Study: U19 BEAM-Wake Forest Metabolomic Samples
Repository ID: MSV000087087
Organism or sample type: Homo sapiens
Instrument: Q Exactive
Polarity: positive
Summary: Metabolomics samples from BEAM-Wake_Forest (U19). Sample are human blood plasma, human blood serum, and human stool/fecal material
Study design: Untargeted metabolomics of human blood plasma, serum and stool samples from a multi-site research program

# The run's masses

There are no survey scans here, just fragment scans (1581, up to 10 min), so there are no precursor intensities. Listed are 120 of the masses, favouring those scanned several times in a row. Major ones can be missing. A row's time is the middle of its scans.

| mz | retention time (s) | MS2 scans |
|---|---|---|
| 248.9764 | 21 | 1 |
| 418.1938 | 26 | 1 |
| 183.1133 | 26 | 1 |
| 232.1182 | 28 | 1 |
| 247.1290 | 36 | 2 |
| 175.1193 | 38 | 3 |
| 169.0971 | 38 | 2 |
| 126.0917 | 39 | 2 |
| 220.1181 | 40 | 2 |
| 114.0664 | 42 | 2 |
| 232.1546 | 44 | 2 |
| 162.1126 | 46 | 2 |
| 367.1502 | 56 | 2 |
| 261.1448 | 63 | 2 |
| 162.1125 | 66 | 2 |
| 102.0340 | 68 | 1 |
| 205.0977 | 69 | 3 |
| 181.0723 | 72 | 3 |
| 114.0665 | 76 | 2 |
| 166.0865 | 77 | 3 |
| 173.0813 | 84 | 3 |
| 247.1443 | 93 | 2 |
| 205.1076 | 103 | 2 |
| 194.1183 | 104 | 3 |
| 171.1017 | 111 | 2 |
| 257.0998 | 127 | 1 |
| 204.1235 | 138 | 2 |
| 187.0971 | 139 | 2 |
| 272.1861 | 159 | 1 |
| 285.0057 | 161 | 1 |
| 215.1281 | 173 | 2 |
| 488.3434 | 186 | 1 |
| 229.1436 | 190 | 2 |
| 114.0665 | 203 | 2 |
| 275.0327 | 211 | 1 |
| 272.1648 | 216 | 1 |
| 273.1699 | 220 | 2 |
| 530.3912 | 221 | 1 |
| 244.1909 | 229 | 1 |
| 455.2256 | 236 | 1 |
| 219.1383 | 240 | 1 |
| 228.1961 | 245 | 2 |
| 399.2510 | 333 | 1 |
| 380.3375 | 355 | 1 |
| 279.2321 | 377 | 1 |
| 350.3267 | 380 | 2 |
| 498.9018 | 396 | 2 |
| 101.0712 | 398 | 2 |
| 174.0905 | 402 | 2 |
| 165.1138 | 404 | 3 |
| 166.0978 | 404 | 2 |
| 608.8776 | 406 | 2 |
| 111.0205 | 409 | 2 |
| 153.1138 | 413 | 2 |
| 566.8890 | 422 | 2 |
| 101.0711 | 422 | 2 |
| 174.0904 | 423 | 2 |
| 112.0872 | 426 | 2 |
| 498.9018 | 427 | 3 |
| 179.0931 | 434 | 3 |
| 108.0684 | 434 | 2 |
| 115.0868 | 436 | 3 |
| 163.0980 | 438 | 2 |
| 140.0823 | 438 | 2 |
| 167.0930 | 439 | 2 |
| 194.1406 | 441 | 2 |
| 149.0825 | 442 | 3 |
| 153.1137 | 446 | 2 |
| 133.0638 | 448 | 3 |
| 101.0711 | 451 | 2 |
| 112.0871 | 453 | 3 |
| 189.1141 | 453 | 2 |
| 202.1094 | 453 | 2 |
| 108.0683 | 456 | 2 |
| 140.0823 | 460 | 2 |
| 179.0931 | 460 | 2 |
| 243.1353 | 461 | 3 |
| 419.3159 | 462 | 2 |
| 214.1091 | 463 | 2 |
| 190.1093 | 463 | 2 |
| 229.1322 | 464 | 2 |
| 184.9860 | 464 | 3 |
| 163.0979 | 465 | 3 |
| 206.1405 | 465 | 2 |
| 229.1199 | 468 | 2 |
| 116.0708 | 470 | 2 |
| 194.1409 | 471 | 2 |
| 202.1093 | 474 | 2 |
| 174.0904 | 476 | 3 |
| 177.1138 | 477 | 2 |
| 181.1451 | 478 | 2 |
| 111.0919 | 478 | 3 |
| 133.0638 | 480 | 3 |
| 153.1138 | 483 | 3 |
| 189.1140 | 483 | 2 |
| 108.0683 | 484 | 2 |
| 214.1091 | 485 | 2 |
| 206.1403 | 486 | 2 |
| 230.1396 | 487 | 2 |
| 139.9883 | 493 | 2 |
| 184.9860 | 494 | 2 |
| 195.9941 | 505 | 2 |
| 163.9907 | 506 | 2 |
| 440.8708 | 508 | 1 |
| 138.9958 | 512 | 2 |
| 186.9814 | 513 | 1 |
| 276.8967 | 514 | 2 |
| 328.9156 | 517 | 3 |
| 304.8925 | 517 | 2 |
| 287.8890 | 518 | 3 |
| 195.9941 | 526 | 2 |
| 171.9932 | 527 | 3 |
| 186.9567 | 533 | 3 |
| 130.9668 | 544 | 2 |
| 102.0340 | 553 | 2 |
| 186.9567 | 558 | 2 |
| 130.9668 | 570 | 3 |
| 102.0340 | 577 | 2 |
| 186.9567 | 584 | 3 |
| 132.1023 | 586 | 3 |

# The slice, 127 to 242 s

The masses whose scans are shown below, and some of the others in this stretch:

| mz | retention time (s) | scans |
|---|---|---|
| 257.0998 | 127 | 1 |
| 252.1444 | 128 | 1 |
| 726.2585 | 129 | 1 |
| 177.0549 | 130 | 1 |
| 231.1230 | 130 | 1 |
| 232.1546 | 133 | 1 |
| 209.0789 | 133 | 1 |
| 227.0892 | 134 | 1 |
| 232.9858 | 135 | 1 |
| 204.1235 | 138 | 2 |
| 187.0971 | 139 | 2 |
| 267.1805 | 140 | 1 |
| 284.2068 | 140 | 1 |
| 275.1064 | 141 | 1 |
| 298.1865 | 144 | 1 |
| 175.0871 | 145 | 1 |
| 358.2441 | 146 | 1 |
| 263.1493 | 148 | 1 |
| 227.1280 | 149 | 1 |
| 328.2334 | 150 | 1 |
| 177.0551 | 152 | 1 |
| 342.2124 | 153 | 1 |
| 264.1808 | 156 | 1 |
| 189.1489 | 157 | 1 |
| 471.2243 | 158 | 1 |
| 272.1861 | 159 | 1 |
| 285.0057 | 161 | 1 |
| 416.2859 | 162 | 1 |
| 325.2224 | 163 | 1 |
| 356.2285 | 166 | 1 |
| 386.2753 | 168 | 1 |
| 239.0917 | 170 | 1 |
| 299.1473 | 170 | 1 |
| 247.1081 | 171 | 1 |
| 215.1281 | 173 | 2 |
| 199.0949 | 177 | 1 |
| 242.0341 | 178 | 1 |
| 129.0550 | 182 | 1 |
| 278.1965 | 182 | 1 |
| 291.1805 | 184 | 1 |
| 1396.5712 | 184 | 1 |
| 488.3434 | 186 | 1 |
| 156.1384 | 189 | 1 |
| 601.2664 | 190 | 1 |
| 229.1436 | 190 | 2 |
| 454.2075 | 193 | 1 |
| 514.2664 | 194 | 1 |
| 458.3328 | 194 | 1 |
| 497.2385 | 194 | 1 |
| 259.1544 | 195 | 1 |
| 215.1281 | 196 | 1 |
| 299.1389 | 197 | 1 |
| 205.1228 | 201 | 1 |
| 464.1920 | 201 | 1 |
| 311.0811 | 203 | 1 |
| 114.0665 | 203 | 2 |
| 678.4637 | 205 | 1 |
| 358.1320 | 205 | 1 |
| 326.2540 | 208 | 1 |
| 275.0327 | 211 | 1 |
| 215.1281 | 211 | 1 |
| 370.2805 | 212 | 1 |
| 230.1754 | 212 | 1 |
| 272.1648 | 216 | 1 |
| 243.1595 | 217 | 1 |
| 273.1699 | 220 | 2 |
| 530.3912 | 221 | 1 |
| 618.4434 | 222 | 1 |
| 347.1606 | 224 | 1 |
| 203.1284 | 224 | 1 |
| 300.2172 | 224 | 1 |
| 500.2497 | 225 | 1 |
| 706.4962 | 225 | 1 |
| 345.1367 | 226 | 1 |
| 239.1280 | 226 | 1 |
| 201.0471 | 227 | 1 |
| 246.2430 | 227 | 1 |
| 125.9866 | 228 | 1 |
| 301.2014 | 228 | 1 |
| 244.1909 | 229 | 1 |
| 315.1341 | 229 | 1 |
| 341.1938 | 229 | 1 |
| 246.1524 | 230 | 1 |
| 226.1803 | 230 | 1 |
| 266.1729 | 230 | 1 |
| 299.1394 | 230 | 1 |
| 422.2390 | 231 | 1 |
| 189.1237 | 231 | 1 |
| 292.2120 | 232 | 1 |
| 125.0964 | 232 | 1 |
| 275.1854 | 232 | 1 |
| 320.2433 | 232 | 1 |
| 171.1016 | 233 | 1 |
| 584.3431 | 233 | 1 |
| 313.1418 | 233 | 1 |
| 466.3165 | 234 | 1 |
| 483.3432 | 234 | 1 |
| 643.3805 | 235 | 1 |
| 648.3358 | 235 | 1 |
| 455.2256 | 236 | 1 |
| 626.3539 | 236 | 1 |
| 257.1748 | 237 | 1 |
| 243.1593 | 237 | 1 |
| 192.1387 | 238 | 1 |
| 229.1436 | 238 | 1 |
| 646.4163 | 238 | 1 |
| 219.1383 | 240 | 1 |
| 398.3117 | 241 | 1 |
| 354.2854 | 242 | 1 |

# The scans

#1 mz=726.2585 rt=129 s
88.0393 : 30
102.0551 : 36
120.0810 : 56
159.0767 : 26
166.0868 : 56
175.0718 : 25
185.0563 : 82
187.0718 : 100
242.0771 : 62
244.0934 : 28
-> Ion C29H40N7O15+, likely [M+H]+ of C29H39N7O15; structure open.
Peak formulas, by exact mass: m/z 88.0393 C3H6NO2+; m/z 102.0551 C4H8NO2+; m/z 120.0810 C8H10N+; m/z 159.0767 C6H11N2O3+; m/z 166.0868 C9H12NO2+; m/z 175.0718 C6H11N2O4+; m/z 185.0563 C7H9N2O4+; m/z 187.0718 C7H11N2O4+; m/z 242.0771 C9H12N3O5+; m/z 244.0934 C9H14N3O5+

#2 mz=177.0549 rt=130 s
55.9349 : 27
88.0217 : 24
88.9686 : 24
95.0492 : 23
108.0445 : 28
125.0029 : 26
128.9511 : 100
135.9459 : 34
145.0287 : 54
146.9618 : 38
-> Ion formula probably C10H9O3+. Some main peaks are unassigned, so the spectrum may be mixed.

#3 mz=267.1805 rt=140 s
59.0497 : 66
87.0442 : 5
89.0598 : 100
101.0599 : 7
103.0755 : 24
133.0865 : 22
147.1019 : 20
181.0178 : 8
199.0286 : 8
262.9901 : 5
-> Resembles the [M+H]+ spectrum of 2,5,8,11,14-Pentaoxahexadecan-16-ol (COCCOCCOCCOCCOCCO, m/z 253.1646); the precursor differs by +CH2. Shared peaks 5, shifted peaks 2. Ion C12H27O6+, neutral C12H26O6. The link is tentative.
Peak formulas, by exact mass: m/z 59.0497 C3H7O+; m/z 87.0442 C4H7O2+; m/z 89.0598 C4H9O2+; m/z 101.0599 C5H9O2+; m/z 103.0755 C5H11O2+; m/z 133.0865 C6H13O3+; m/z 147.1019 C7H15O3+

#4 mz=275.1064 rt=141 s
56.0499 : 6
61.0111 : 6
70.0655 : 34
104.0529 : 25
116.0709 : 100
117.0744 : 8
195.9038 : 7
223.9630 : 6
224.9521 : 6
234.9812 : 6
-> Candidate ion formulas, none certain: C11H19N2O4S+ 0.47. Low-mass fragments fit 116.0709 C5H10NO2+, 70.0655 C4H8N+, 56.0499 C3H6N+. Often a marker: 70.0655 (proline immonium); isomers are possible.

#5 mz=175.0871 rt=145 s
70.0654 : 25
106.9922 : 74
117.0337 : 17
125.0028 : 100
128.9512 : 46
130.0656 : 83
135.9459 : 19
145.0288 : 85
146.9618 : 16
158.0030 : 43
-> Losses from the precursor: CH3NO to 130.0656. Low-mass fragments fit 130.0656 C9H8N+. Often a marker: 130.0656 (indole methylene); isomers are possible.

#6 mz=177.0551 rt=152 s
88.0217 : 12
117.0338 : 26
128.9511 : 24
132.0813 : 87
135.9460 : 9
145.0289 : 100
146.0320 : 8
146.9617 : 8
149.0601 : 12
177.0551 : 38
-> Ion C10H9O3+, likely [M+H]+ of C10H8O3; structure open.
Peak formulas, by exact mass: m/z 117.0338 C8H5O+ (C2H4O2 lost); m/z 145.0289 C9H5O2+ (CH4O lost); m/z 149.0601 C9H9O2+ (CO lost); m/z 177.0551 C10H9O3+ (precursor)

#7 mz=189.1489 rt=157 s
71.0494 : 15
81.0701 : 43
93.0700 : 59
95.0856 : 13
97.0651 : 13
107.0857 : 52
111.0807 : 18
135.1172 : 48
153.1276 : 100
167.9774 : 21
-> Composition C10H21O3+; not identified further.
Peak formulas, by exact mass: m/z 71.0494 C4H7O+; m/z 81.0701 C6H9+; m/z 93.0700 C7H9+; m/z 95.0856 C7H11+; m/z 97.0651 C6H9O+; m/z 107.0857 C8H11+; m/z 111.0807 C7H11O+; m/z 135.1172 C10H15+ (3 H2O lost); m/z 153.1276 C10H17O+ (2 H2O lost)

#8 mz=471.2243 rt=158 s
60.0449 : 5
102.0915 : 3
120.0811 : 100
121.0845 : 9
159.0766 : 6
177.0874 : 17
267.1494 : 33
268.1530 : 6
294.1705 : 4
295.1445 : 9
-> Ion C24H31N4O6+, likely [M+H]+ of C24H30N4O6; structure open.
Peak formulas, by exact mass: m/z 60.0449 C2H6NO+; m/z 120.0811 C8H10N+; m/z 159.0766 C6H11N2O3+; m/z 177.0874 C6H13N2O4+; m/z 267.1494 C17H19N2O+; m/z 295.1445 C18H19N2O2+
Chance of each structure for C24H30N4O6 [M+H]+: CC(NC(=O)C(CO)NC(=O)C(Cc1ccccc1)NC(=O)C(N)Cc1ccccc1)C(=O)O (in silico), p=0.21; something else, p=0.79

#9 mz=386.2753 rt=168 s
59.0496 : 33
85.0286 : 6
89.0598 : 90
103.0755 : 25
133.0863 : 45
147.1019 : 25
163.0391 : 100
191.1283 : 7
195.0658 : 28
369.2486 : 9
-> Ion C17H40NO8+, likely [M+NH4]+ of C17H36O8; structure open.
Peak formulas, by exact mass: m/z 59.0496 C3H7O+; m/z 85.0286 C4H5O2+; m/z 89.0598 C4H9O2+; m/z 103.0755 C5H11O2+; m/z 133.0863 C6H13O3+; m/z 147.1019 C7H15O3+; m/z 191.1283 C9H19O4+; m/z 369.2486 C17H37O8+ (NH3 lost)

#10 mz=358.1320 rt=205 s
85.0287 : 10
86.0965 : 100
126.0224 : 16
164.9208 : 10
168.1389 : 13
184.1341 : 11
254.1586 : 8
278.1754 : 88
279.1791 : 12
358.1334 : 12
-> Ion C16H24NO6S+, likely [M+H]+ of C16H23NO6S; structure open.
Peak formulas, by exact mass: m/z 85.0287 C4H5O2+; m/z 86.0965 C5H12N+; m/z 126.0224 C2H8NO3S+; m/z 168.1389 C10H18NO+; m/z 184.1341 C10H18NO2+; m/z 278.1754 C16H24NO3+ (SO3 lost); m/z 358.1334 C16H24NO6S+ (precursor)
Chance of each structure for C16H23NO6S [M+H]+: Desmethyltetrahydropiperine sulfate, O=C(CCCCc1ccc(O)c(OS(=O)(=O)O)c1)N1CCCCC1, p=0.50; O=C(CCCCc1ccc(OS(=O)(=O)O)c(O)c1)N1CCCCC1 (in silico), p=0.03; something else, p=0.47

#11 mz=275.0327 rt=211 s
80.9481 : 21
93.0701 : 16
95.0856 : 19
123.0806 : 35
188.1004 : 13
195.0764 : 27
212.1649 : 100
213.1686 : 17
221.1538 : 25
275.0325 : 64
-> Losses from the precursor: SO3 to 195.0764. Low-mass fragments fit 123.0806 C8H11O+, 95.0856 C7H11+, 93.0701 C7H9+.

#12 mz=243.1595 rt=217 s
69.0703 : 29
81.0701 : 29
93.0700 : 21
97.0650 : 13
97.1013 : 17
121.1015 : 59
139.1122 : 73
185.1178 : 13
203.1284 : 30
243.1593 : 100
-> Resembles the [M+H]+ spectrum of 10-Methoxy-10-oxodecanoic acid (COC(=O)CCCCCCCCC(=O)O, m/z 217.1434); the precursor differs by +C2H2. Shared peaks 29, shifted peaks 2. So [M+H]+ of C13H22O4. Suggests C2H2 more (two carbons and a double bond). Treat the relationship as a lead only.
Peak formulas, by exact mass: m/z 69.0703 C5H9+; m/z 81.0701 C6H9+; m/z 93.0700 C7H9+; m/z 97.0650 C6H9O+; m/z 97.1013 C7H13+; m/z 121.1015 C9H13+; m/z 139.1122 C9H15O+; m/z 185.1178 C10H17O3+ (C3H6O lost); m/z 203.1284 C10H19O4+ (C3H4 lost); m/z 243.1593 C13H23O4+ (precursor)

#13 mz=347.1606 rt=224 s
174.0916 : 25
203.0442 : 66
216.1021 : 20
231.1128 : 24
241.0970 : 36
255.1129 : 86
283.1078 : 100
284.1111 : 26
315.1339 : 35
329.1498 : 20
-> Ion C18H23N2O5+, likely [M+H]+ of C18H22N2O5; structure open.
Peak formulas, by exact mass: m/z 174.0916 C11H12NO+; m/z 216.1021 C13H14NO2+; m/z 231.1128 C13H15N2O2+; m/z 241.0970 C14H13N2O2+; m/z 255.1129 C15H15N2O2+ (C3H8O3 lost); m/z 283.1078 C16H15N2O3+; m/z 315.1339 C17H19N2O4+ (CH4O lost); m/z 329.1498 C18H21N2O4+ (H2O lost)

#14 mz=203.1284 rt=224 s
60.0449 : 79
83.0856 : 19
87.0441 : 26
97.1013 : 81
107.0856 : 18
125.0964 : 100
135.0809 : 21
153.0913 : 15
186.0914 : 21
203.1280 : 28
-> [M+H]+ of C10H18O4; a weak lead is Sebacic acid, O=C(O)CCCCCCCCC(=O)O or something close to it.
Peak formulas, by exact mass: m/z 83.0856 C6H11+; m/z 87.0441 C4H7O2+; m/z 97.1013 C7H13+; m/z 107.0856 C8H11+; m/z 125.0964 C8H13O+ (C2H6O3 lost); m/z 135.0809 C9H11O+; m/z 153.0913 C9H13O2+; m/z 203.1280 C10H19O4+ (precursor)

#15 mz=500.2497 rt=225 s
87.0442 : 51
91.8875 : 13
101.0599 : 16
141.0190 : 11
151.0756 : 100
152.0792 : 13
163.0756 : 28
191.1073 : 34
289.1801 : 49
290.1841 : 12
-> Ion C24H38NO10+, likely [M+NH4]+ of C24H34O10; structure open. This scan alone may not settle the call.
Peak formulas, by exact mass: m/z 87.0442 C4H7O2+; m/z 101.0599 C5H9O2+; m/z 141.0190 C6H5O4+; m/z 151.0756 C9H11O2+; m/z 163.0756 C10H11O2+; m/z 191.1073 C12H15O2+; m/z 289.1801 C18H25O3+

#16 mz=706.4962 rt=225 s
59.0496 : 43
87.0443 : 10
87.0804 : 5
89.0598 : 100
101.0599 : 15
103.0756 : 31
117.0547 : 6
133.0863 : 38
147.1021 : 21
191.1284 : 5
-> Ion formula probably C33H72NO14+.
Peak formulas, by exact mass: m/z 59.0496 C3H7O+; m/z 87.0443 C4H7O2+; m/z 87.0804 C5H11O+; m/z 89.0598 C4H9O2+; m/z 101.0599 C5H9O2+; m/z 103.0756 C5H11O2+; m/z 117.0547 C5H9O3+; m/z 133.0863 C6H13O3+; m/z 147.1021 C7H15O3+; m/z 191.1284 C9H19O4+
Chance of each structure for C33H68O14 [M+NH4]+: CCCCCCOCCOCCOCCOCCOCCOCCOCCOCCOCCOCCOCCOCCOCCOC (in silico), p=0.12; something else, p=0.88

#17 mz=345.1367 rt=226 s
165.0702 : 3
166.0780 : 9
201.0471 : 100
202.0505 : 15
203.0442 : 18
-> Likely De(carboxymethoxy) cetirizine acetic acid, O=C(O)CN1CCN(C(c2ccccc2)c2ccc(Cl)cc2)CC1 (C19H21ClN2O2, [M+H]+).
Peak formulas, by exact mass: m/z 201.0471 C13H10Cl+ from *C(c1ccccc1)c1ccc(Cl)cc1
Chance of each structure for C19H21ClN2O2 [M+H]+: De(carboxymethoxy) cetirizine acetic acid, O=C(O)CN1CCN(C(c2ccccc2)c2ccc(Cl)cc2)CC1, p=0.77; something else, p=0.23

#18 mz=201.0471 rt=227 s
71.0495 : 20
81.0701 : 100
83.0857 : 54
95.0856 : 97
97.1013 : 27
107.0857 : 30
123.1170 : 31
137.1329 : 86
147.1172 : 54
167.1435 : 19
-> Ion formula probably C13H10Cl+. This scan alone may not settle the call. Some main peaks are unassigned, so the spectrum may be mixed.

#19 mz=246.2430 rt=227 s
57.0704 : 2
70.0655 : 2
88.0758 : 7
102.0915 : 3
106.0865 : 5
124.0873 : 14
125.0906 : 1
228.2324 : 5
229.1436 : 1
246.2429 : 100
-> Composition C14H32NO2+; not identified further.
Peak formulas, by exact mass: m/z 57.0704 C4H9+; m/z 228.2324 C14H30NO+ (H2O lost); m/z 246.2429 C14H32NO2+ (precursor)

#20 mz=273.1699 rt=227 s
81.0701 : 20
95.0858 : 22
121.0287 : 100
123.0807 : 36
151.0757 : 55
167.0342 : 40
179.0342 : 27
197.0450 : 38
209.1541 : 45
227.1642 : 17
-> Ion formula probably C14H25O5+.
Peak formulas, by exact mass: m/z 81.0701 C6H9+; m/z 95.0858 C7H11+; m/z 121.0287 C7H5O2+; m/z 123.0807 C8H11O+; m/z 209.1541 C13H21O2+ (CH2O2 + H2O lost); m/z 227.1642 C13H23O3+ (CH2O2 lost)

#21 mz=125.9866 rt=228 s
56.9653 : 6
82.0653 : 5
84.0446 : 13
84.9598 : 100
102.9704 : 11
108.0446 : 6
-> Likely calcium adduct ion: CaC3H4NO2+.

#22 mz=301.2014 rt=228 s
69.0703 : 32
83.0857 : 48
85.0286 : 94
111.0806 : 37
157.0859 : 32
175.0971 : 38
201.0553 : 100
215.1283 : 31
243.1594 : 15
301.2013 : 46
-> Ion formula probably C16H29O5+. This scan alone may not settle the call.
Peak formulas, by exact mass: m/z 69.0703 C5H9+; m/z 83.0857 C6H11+; m/z 85.0286 C4H5O2+; m/z 111.0806 C7H11O+; m/z 157.0859 C8H13O3+; m/z 175.0971 C8H15O4+; m/z 215.1283 C11H19O4+ (C5H10O lost); m/z 243.1594 C13H23O4+ (C3H6O lost); m/z 301.2013 C16H29O5+ (precursor)

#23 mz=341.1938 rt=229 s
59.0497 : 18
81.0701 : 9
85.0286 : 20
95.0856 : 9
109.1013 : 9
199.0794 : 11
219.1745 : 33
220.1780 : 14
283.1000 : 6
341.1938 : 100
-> Ion C16H30NaO6+, likely [M+Na]+ of C16H30O6; structure open.
Peak formulas, by exact mass: m/z 59.0497 C3H7O+; m/z 81.0701 C6H9+; m/z 85.0286 C4H5O2+; m/z 95.0856 C7H11+; m/z 109.1013 C8H13+; m/z 219.1745 C15H23O+; m/z 341.1938 C16H30NaO6+ (precursor)

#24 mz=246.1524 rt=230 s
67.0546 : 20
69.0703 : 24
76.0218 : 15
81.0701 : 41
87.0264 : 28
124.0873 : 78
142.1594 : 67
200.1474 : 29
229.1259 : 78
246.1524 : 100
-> Composition C12H24NO2S+; not identified further.
Peak formulas, by exact mass: m/z 67.0546 C5H7+; m/z 69.0703 C5H9+; m/z 76.0218 C2H6NS+; m/z 81.0701 C6H9+; m/z 87.0264 C4H7S+; m/z 142.1594 C9H20N+; m/z 200.1474 C11H22NS+ (CH2O2 lost); m/z 229.1259 C12H21O2S+ (NH3 lost); m/z 246.1524 C12H24NO2S+ (precursor)

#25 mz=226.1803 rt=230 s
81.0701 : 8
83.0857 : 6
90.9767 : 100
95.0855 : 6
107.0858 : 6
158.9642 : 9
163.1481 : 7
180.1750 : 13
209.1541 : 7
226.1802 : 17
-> Ion formula probably C13H24NO2+. Some main peaks are unassigned, so the spectrum may be mixed.

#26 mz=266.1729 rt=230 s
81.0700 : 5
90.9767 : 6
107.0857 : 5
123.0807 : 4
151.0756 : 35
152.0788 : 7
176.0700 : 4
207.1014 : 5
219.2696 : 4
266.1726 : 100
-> Composition C13H25NNaO3+; not identified further. Another ion of the same compound would help confirm this.

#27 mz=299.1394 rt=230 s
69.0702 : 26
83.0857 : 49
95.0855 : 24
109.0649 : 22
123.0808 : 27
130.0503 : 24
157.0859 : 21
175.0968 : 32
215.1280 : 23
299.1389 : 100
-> Ion C17H19N2O3+, likely [M+H]+ of C17H18N2O3; structure open. This scan alone may not settle the call.
Peak formulas, by exact mass: m/z 69.0702 C5H9+; m/z 83.0857 C6H11+; m/z 95.0855 C7H11+; m/z 109.0649 C7H9O+; m/z 123.0808 C8H11O+; m/z 130.0503 C5H8NO3+; m/z 157.0859 C8H13O3+; m/z 299.1389 C17H19N2O3+ (precursor)

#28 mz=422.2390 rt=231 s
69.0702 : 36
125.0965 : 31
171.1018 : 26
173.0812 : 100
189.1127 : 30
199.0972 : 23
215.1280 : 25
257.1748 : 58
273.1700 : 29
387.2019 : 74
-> Ion C19H36NO9+, likely [M+NH4]+ of C19H32O9; structure open.
Peak formulas, by exact mass: m/z 69.0702 C5H9+; m/z 125.0965 C8H13O+; m/z 171.1018 C9H15O3+; m/z 173.0812 C8H13O4+; m/z 189.1127 C9H17O4+; m/z 199.0972 C10H15O4+; m/z 215.1280 C11H19O4+; m/z 257.1748 C14H25O4+; m/z 273.1700 C14H25O5+; m/z 387.2019 C19H31O8+ (H2O + NH3 lost)

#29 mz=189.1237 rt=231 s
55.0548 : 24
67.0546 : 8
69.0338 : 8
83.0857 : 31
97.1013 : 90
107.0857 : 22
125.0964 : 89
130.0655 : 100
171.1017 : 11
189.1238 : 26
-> Ion formula probably C8H17N2O3+.

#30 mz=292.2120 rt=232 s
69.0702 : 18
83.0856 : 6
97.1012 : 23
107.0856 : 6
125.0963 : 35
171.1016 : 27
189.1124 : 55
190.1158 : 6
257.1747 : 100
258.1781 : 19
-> Tentatively neopentyl glycol azelate, CC(C)(CO)COC(=O)CCCCCCCC(=O)O (C14H26O5, [M+NH4]+).
Peak formulas, by exact mass: m/z 69.0702 C5H9+; m/z 83.0856 C6H11+; m/z 97.1012 C7H13+; m/z 107.0856 C8H11+; m/z 125.0963 C8H13O+; m/z 189.1124 C9H17O4+; m/z 257.1747 C14H25O4+ (H2O + NH3 lost)
Chance of each structure for C14H26O5 [M+NH4]+: neopentyl glycol azelate, CC(C)(CO)COC(=O)CCCCCCCC(=O)O, p=0.54; 9-(5-hydroxypentoxy)-9-oxononanoic acid, O=C(O)CCCCCCCC(=O)OCCCCCO, p=0.04; something else, p=0.42

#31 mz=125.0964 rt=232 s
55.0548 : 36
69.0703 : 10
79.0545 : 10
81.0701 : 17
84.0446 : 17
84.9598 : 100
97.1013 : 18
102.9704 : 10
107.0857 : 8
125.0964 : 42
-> Ion C8H13O+, likely [M+H]+ of C8H12O; structure open.

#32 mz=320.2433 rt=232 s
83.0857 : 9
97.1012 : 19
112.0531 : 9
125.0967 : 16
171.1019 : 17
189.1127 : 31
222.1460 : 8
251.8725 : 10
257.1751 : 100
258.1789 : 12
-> Ion C16H34NO5+, likely [M+NH4]+ of C16H30O5; structure open.
Peak formulas, by exact mass: m/z 83.0857 C6H11+; m/z 97.1012 C7H13+; m/z 125.0967 C8H13O+; m/z 171.1019 C9H15O3+; m/z 189.1127 C9H17O4+; m/z 257.1751 C14H25O4+

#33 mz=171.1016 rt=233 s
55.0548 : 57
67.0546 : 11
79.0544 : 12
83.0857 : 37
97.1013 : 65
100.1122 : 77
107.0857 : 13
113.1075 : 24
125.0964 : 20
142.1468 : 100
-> Ion C9H15O3+, likely [M+H]+ of C9H14O3; structure open.
Peak formulas, by exact mass: m/z 55.0548 C4H7+; m/z 67.0546 C5H7+; m/z 79.0544 C6H7+ (C3H8O3 lost); m/z 83.0857 C6H11+ (C3H4O3 lost); m/z 97.1013 C7H13+ (C2H2O3 lost); m/z 107.0857 C8H11+ (CH2O2 + H2O lost); m/z 125.0964 C8H13O+ (CH2O2 lost)

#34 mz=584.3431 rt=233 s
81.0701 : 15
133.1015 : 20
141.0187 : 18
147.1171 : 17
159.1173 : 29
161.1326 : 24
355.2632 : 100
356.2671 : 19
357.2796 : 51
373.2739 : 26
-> Ion C30H50NO10+, likely [M+NH4]+ of C30H46O10; structure open.
Peak formulas, by exact mass: m/z 81.0701 C6H9+; m/z 133.1015 C10H13+; m/z 141.0187 C6H5O4+; m/z 147.1171 C11H15+; m/z 159.1173 C12H15+; m/z 161.1326 C12H17+; m/z 355.2632 C24H35O2+; m/z 357.2796 C24H37O2+; m/z 373.2739 C24H37O3+

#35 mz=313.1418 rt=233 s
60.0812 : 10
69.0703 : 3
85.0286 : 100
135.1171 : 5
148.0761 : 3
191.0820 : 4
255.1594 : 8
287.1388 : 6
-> Elutes with scan 30, and the two masses fit one molecule, C14H26O5, as [M+NH4]+ there and [M+K]+ here. So this ion is probably C14H26KO5+.
Peak formulas, by exact mass: m/z 85.0286 C4H5O2+; m/z 135.1171 C10H15+; m/z 255.1594 C14H23O4+

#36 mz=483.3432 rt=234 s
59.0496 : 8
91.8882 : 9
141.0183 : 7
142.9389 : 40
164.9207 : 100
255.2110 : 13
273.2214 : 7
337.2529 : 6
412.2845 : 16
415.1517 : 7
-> Composition C26H47N2O6+; not identified further. This scan alone may not settle the call. Some main peaks are unassigned, so the spectrum may be mixed.

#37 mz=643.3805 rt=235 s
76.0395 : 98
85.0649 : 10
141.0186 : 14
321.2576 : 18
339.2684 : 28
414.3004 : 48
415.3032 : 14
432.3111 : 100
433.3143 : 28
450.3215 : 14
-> [M+NH4]+ of C32H51NO11; a weak lead is Glycochenodeoxycholic acid 3-glucuronide, CC(CCC(=O)NCC(=O)O)C1CCC2C3C(O)CC4CC(OC5OC(C(=O)O)C(O)C(O)C5O)CCC4(C)C3CCC12C or something close to it. Likely class: Steroids and steroid derivatives.
Peak formulas, by exact mass: m/z 76.0395 C2H6NO2+; m/z 85.0649 C5H9O+; m/z 141.0186 C6H5O4+; m/z 321.2576 C24H33+; m/z 339.2684 C24H35O+; m/z 414.3004 C26H40NO3+; m/z 432.3111 C26H42NO4+; m/z 450.3215 C26H44NO5+
Chance of each structure for C32H51NO11 [M+NH4]+: Glycochenodeoxycholic acid 3-glucuronide, CC(CCC(=O)NCC(=O)O)C1CCC2C3C(O)CC4CC(OC5OC(C(=O)O)C(O)C(O)C5O)CCC4(C)C3CCC12C, p=0.33; something else, p=0.67

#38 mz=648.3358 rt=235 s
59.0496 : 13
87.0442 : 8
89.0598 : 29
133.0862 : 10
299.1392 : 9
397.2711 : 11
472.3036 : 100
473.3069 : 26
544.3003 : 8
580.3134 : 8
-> Elutes with scan 37, and together they fit one molecule, C32H51NO11, as [M+NH4]+ there and [M+Na]+ here. [M+Na]+ of C32H51NO11; a weak lead is Glycochenodeoxycholic acid 3-glucuronide, CC(CCC(=O)NCC(=O)O)C1CCC2C3C(O)CC4CC(OC5OC(C(=O)O)C(O)C(O)C5O)CCC4(C)C3CCC12C or something close to it. Another ion of the same compound would help confirm this.
Peak formulas, by exact mass: m/z 59.0496 C3H7O+; m/z 87.0442 C4H7O2+; m/z 89.0598 C4H9O2+; m/z 133.0862 C6H13O3+; m/z 397.2711 C24H38NaO3+; m/z 472.3036 C26H43NNaO5+; m/z 580.3134 C30H46NO10+ (C2H5NaO lost)

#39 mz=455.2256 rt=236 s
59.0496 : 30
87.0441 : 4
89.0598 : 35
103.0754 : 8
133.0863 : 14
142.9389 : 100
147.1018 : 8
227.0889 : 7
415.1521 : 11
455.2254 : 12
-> Composition C21H36NaO9+; not identified further. This scan alone may not settle the call. Some main peaks are unassigned, so the spectrum may be mixed.

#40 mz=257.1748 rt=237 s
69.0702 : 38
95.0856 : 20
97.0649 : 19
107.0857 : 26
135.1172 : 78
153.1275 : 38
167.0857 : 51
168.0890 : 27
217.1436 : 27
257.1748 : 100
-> Ion formula probably C14H25O4+.
Peak formulas, by exact mass: m/z 69.0702 C5H9+; m/z 95.0856 C7H11+; m/z 97.0649 C6H9O+; m/z 107.0857 C8H11+; m/z 135.1172 C10H15+; m/z 153.1275 C10H17O+; m/z 217.1436 C11H21O4+ (C3H4 lost); m/z 257.1748 C14H25O4+ (precursor)
Chance of each structure for C14H24O4 [M+H]+: 1,5-dioxacyclohexadecane-6,16-dione, O=C1CCCCCCCCCC(=O)OCCCO1, p=0.27; 2-methyl-1,4-dioxacyclopentadecane-5,15-dione, CC1COC(=O)CCCCCCCCCC(=O)O1, p=0.19; something else, p=0.54

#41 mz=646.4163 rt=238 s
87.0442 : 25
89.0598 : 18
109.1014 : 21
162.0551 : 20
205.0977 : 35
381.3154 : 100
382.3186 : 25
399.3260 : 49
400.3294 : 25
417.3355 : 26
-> Composition C33H60NO11+; not identified further. This scan alone may not settle the call.

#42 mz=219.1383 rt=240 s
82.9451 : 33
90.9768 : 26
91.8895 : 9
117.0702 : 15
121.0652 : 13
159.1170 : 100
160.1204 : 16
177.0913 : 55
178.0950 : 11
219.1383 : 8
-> Ion C14H19O2+, likely [M+H]+ of C14H18O2; structure open. This scan alone may not settle the call.
Peak formulas, by exact mass: m/z 117.0702 C9H9+; m/z 121.0652 C8H9O+ (C6H10O lost); m/z 159.1170 C12H15+ (C2H4O2 lost); m/z 177.0913 C11H13O2+ (C3H6 lost); m/z 219.1383 C14H19O2+ (precursor)
Chance of each structure for C14H18O2 [M+H]+: 1-(4-propan-2-ylphenyl)pentane-1,4-dione, CC(=O)CCC(=O)c1ccc(C(C)C)cc1, p=0.16; something else, p=0.84

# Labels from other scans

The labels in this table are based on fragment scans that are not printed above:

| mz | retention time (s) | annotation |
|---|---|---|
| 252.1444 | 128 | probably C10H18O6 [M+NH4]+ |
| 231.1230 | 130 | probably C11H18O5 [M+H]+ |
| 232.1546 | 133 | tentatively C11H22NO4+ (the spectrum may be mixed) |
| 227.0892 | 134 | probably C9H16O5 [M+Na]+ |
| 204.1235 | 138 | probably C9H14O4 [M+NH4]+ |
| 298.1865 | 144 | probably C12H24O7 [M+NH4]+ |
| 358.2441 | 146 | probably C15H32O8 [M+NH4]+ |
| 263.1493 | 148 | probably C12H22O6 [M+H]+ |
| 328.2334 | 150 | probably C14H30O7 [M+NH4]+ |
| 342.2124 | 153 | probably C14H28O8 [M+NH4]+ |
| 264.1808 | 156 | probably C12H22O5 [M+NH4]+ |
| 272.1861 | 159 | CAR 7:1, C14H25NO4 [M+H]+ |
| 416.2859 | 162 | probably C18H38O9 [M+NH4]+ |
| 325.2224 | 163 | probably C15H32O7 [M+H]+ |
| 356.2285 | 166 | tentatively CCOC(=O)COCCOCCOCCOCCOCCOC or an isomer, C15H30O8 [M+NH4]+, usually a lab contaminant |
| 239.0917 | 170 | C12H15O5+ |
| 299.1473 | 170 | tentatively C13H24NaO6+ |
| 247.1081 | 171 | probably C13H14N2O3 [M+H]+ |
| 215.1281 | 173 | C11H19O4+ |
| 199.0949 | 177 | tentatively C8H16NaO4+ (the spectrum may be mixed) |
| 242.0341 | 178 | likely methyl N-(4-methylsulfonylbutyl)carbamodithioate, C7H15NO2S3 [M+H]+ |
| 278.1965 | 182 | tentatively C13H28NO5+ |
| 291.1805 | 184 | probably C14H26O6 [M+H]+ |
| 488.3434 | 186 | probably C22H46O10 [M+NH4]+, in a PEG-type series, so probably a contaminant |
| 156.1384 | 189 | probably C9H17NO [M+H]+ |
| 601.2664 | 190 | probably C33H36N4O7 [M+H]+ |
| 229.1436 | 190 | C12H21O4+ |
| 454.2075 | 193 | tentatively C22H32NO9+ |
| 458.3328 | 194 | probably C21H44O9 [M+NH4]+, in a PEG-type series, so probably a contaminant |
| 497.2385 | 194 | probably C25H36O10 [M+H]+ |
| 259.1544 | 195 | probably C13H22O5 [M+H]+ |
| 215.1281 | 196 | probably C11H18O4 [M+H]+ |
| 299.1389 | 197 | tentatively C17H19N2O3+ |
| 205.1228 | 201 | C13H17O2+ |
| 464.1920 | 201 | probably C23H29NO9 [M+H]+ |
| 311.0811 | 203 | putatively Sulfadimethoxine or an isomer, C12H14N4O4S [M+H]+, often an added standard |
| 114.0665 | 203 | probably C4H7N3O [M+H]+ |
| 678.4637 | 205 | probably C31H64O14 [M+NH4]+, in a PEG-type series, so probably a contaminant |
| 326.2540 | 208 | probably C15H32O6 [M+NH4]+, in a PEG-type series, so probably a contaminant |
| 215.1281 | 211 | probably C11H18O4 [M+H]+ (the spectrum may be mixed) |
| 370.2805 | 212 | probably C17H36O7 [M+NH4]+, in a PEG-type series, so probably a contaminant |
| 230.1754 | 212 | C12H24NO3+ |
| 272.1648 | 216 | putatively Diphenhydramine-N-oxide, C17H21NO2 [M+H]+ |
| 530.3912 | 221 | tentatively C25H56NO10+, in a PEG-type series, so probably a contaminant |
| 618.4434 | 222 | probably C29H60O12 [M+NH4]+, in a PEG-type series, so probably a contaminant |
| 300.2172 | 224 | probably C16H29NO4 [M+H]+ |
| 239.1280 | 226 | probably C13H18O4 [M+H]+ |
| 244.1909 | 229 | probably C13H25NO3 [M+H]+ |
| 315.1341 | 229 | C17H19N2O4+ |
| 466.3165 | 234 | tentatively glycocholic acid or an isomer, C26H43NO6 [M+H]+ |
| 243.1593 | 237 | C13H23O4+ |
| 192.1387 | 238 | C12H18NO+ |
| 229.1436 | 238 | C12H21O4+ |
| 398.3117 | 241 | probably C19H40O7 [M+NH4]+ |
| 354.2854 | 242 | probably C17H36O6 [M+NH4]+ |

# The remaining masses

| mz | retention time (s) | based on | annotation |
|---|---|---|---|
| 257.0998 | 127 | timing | probably [M+Na]+ of the molecule that gives 252.1444 (C10H18O6) |
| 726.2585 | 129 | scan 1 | probably C29H39N7O15 [M+H]+ |
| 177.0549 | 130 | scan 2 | tentatively C10H9O3+ (the spectrum may be mixed) |
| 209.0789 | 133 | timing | probably [M+Na]+ of the molecule that gives 204.1235 (C9H14O4) |
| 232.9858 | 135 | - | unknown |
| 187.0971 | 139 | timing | probably [M+H]+ of the molecule that gives 204.1235 (C9H14O4) |
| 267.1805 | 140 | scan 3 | probably C12H26O6 [M+H]+ |
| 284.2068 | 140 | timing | probably [M+NH4]+ of the molecule that gives 267.1805 (C12H26O6) |
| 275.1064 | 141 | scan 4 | unknown |
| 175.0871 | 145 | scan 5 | unknown |
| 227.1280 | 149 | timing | probably [M+H-2H2O]+ of the molecule that gives 263.1493 (C12H22O6) |
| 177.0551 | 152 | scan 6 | probably C10H8O3 [M+H]+ |
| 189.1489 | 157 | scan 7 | C10H21O3+ |
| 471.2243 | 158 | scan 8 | probably C24H30N4O6 [M+H]+ |
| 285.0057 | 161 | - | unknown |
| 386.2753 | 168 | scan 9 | probably C17H36O8 [M+NH4]+, in a PEG-type series, so probably a contaminant |
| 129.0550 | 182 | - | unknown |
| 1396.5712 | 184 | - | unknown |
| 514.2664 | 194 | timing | probably [M+NH4]+ of the molecule that gives 497.2385 (C25H36O10) |
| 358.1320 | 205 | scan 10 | probably C16H23NO6S [M+H]+ |
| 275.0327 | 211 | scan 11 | unknown |
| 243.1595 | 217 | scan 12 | probably C13H22O4 [M+H]+ |
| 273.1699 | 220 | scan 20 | tentatively C14H25O5+ |
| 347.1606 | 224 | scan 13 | probably C18H22N2O5 [M+H]+ |
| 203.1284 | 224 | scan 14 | tentatively Sebacic acid or an isomer, C10H18O4 [M+H]+ |
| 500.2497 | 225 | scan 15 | probably C24H34O10 [M+NH4]+ |
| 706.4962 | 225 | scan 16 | tentatively C33H72NO14+, in a PEG-type series, so probably a contaminant |
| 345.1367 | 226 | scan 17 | likely De(carboxymethoxy) cetirizine acetic acid, C19H21ClN2O2 [M+H]+ |
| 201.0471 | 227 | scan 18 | tentatively C13H10Cl+ (the spectrum may be mixed) |
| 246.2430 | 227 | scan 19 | C14H32NO2+ |
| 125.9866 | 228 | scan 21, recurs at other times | probably a calcium adduct ion (perhaps background, or a peak's tail) |
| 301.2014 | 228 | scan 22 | tentatively C16H29O5+ |
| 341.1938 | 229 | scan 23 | probably C16H30O6 [M+Na]+ |
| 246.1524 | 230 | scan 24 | C12H24NO2S+ |
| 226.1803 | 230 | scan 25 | tentatively C13H24NO2+ (the spectrum may be mixed) |
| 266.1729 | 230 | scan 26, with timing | probably [M+Na]+ of the molecule that gives 244.1909 (C13H25NO3) |
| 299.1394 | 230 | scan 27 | probably C17H18N2O3 [M+H]+ |
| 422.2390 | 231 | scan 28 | probably C19H32O9 [M+NH4]+ |
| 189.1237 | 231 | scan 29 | tentatively C8H17N2O3+ |
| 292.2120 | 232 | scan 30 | tentatively neopentyl glycol azelate, C14H26O5 [M+NH4]+, usually a lab contaminant |
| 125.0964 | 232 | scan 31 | probably C8H12O [M+H]+ |
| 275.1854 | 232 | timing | probably [M+H]+ of the molecule that gives 292.2120 (tentatively neopentyl glycol azelate), usually a lab contaminant |
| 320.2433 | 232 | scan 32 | probably C16H30O5 [M+NH4]+ |
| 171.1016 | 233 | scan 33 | probably C9H14O3 [M+H]+ |
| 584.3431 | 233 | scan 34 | probably C30H46O10 [M+NH4]+ |
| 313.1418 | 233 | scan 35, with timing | probably [M+K]+ of the molecule that gives 292.2120 (tentatively neopentyl glycol azelate), usually a lab contaminant |
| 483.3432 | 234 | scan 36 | probably C26H47N2O6+ (the spectrum may be mixed) |
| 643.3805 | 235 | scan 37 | tentatively Glycochenodeoxycholic acid 3-glucuronide or an isomer, C32H51NO11 [M+NH4]+ |
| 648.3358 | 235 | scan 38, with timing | probably [M+Na]+ of the molecule that gives 643.3805 (tentatively Glycochenodeoxycholic acid 3-glucuronide or an isomer) |
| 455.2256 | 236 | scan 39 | probably C21H36NaO9+ (the spectrum may be mixed) |
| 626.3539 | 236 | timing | probably [M+H]+ of the molecule that gives 643.3805 (tentatively Glycochenodeoxycholic acid 3-glucuronide or an isomer) |
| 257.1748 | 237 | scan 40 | tentatively C14H25O4+ |
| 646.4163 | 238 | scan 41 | probably C33H60NO11+ |
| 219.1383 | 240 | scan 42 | probably C14H18O2 [M+H]+ |

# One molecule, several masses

- At 128 s, 2 masses probably come from one molecule, C10H18O6: 252.1444 [M+NH4]+ and 257.0998 [M+Na]+.
- At 138 s, 3 masses probably come from one molecule, C9H14O4: 204.1235 [M+NH4]+, 187.0971 [M+H]+ and 209.0789 [M+Na]+.
- At 140 s, 2 masses probably come from one molecule, C12H26O6: 267.1805 [M+H]+ and 284.2068 [M+NH4]+.
- At 148 s, 2 masses probably come from one molecule, C12H22O6: 263.1493 [M+H]+ and 227.1280 [M+H-2H2O]+.
- At 194 s, 2 masses probably come from one molecule, C25H36O10: 497.2385 [M+H]+ and 514.2664 [M+NH4]+.
- At 229 s, 2 masses probably come from one molecule, C13H25NO3: 244.1909 [M+H]+ and 266.1729 [M+Na]+.
- At 232 s, 3 masses probably come from one molecule, tentatively neopentyl glycol azelate (C14H26O5), usually a lab contaminant: 292.2120 [M+NH4]+, 275.1854 [M+H]+ and 313.1418 [M+K]+.
- At 235 s, 3 masses probably come from one molecule, tentatively Glycochenodeoxycholic acid 3-glucuronide or an isomer (C32H51NO11): 643.3805 [M+NH4]+, 626.3539 [M+H]+ and 648.3358 [M+Na]+.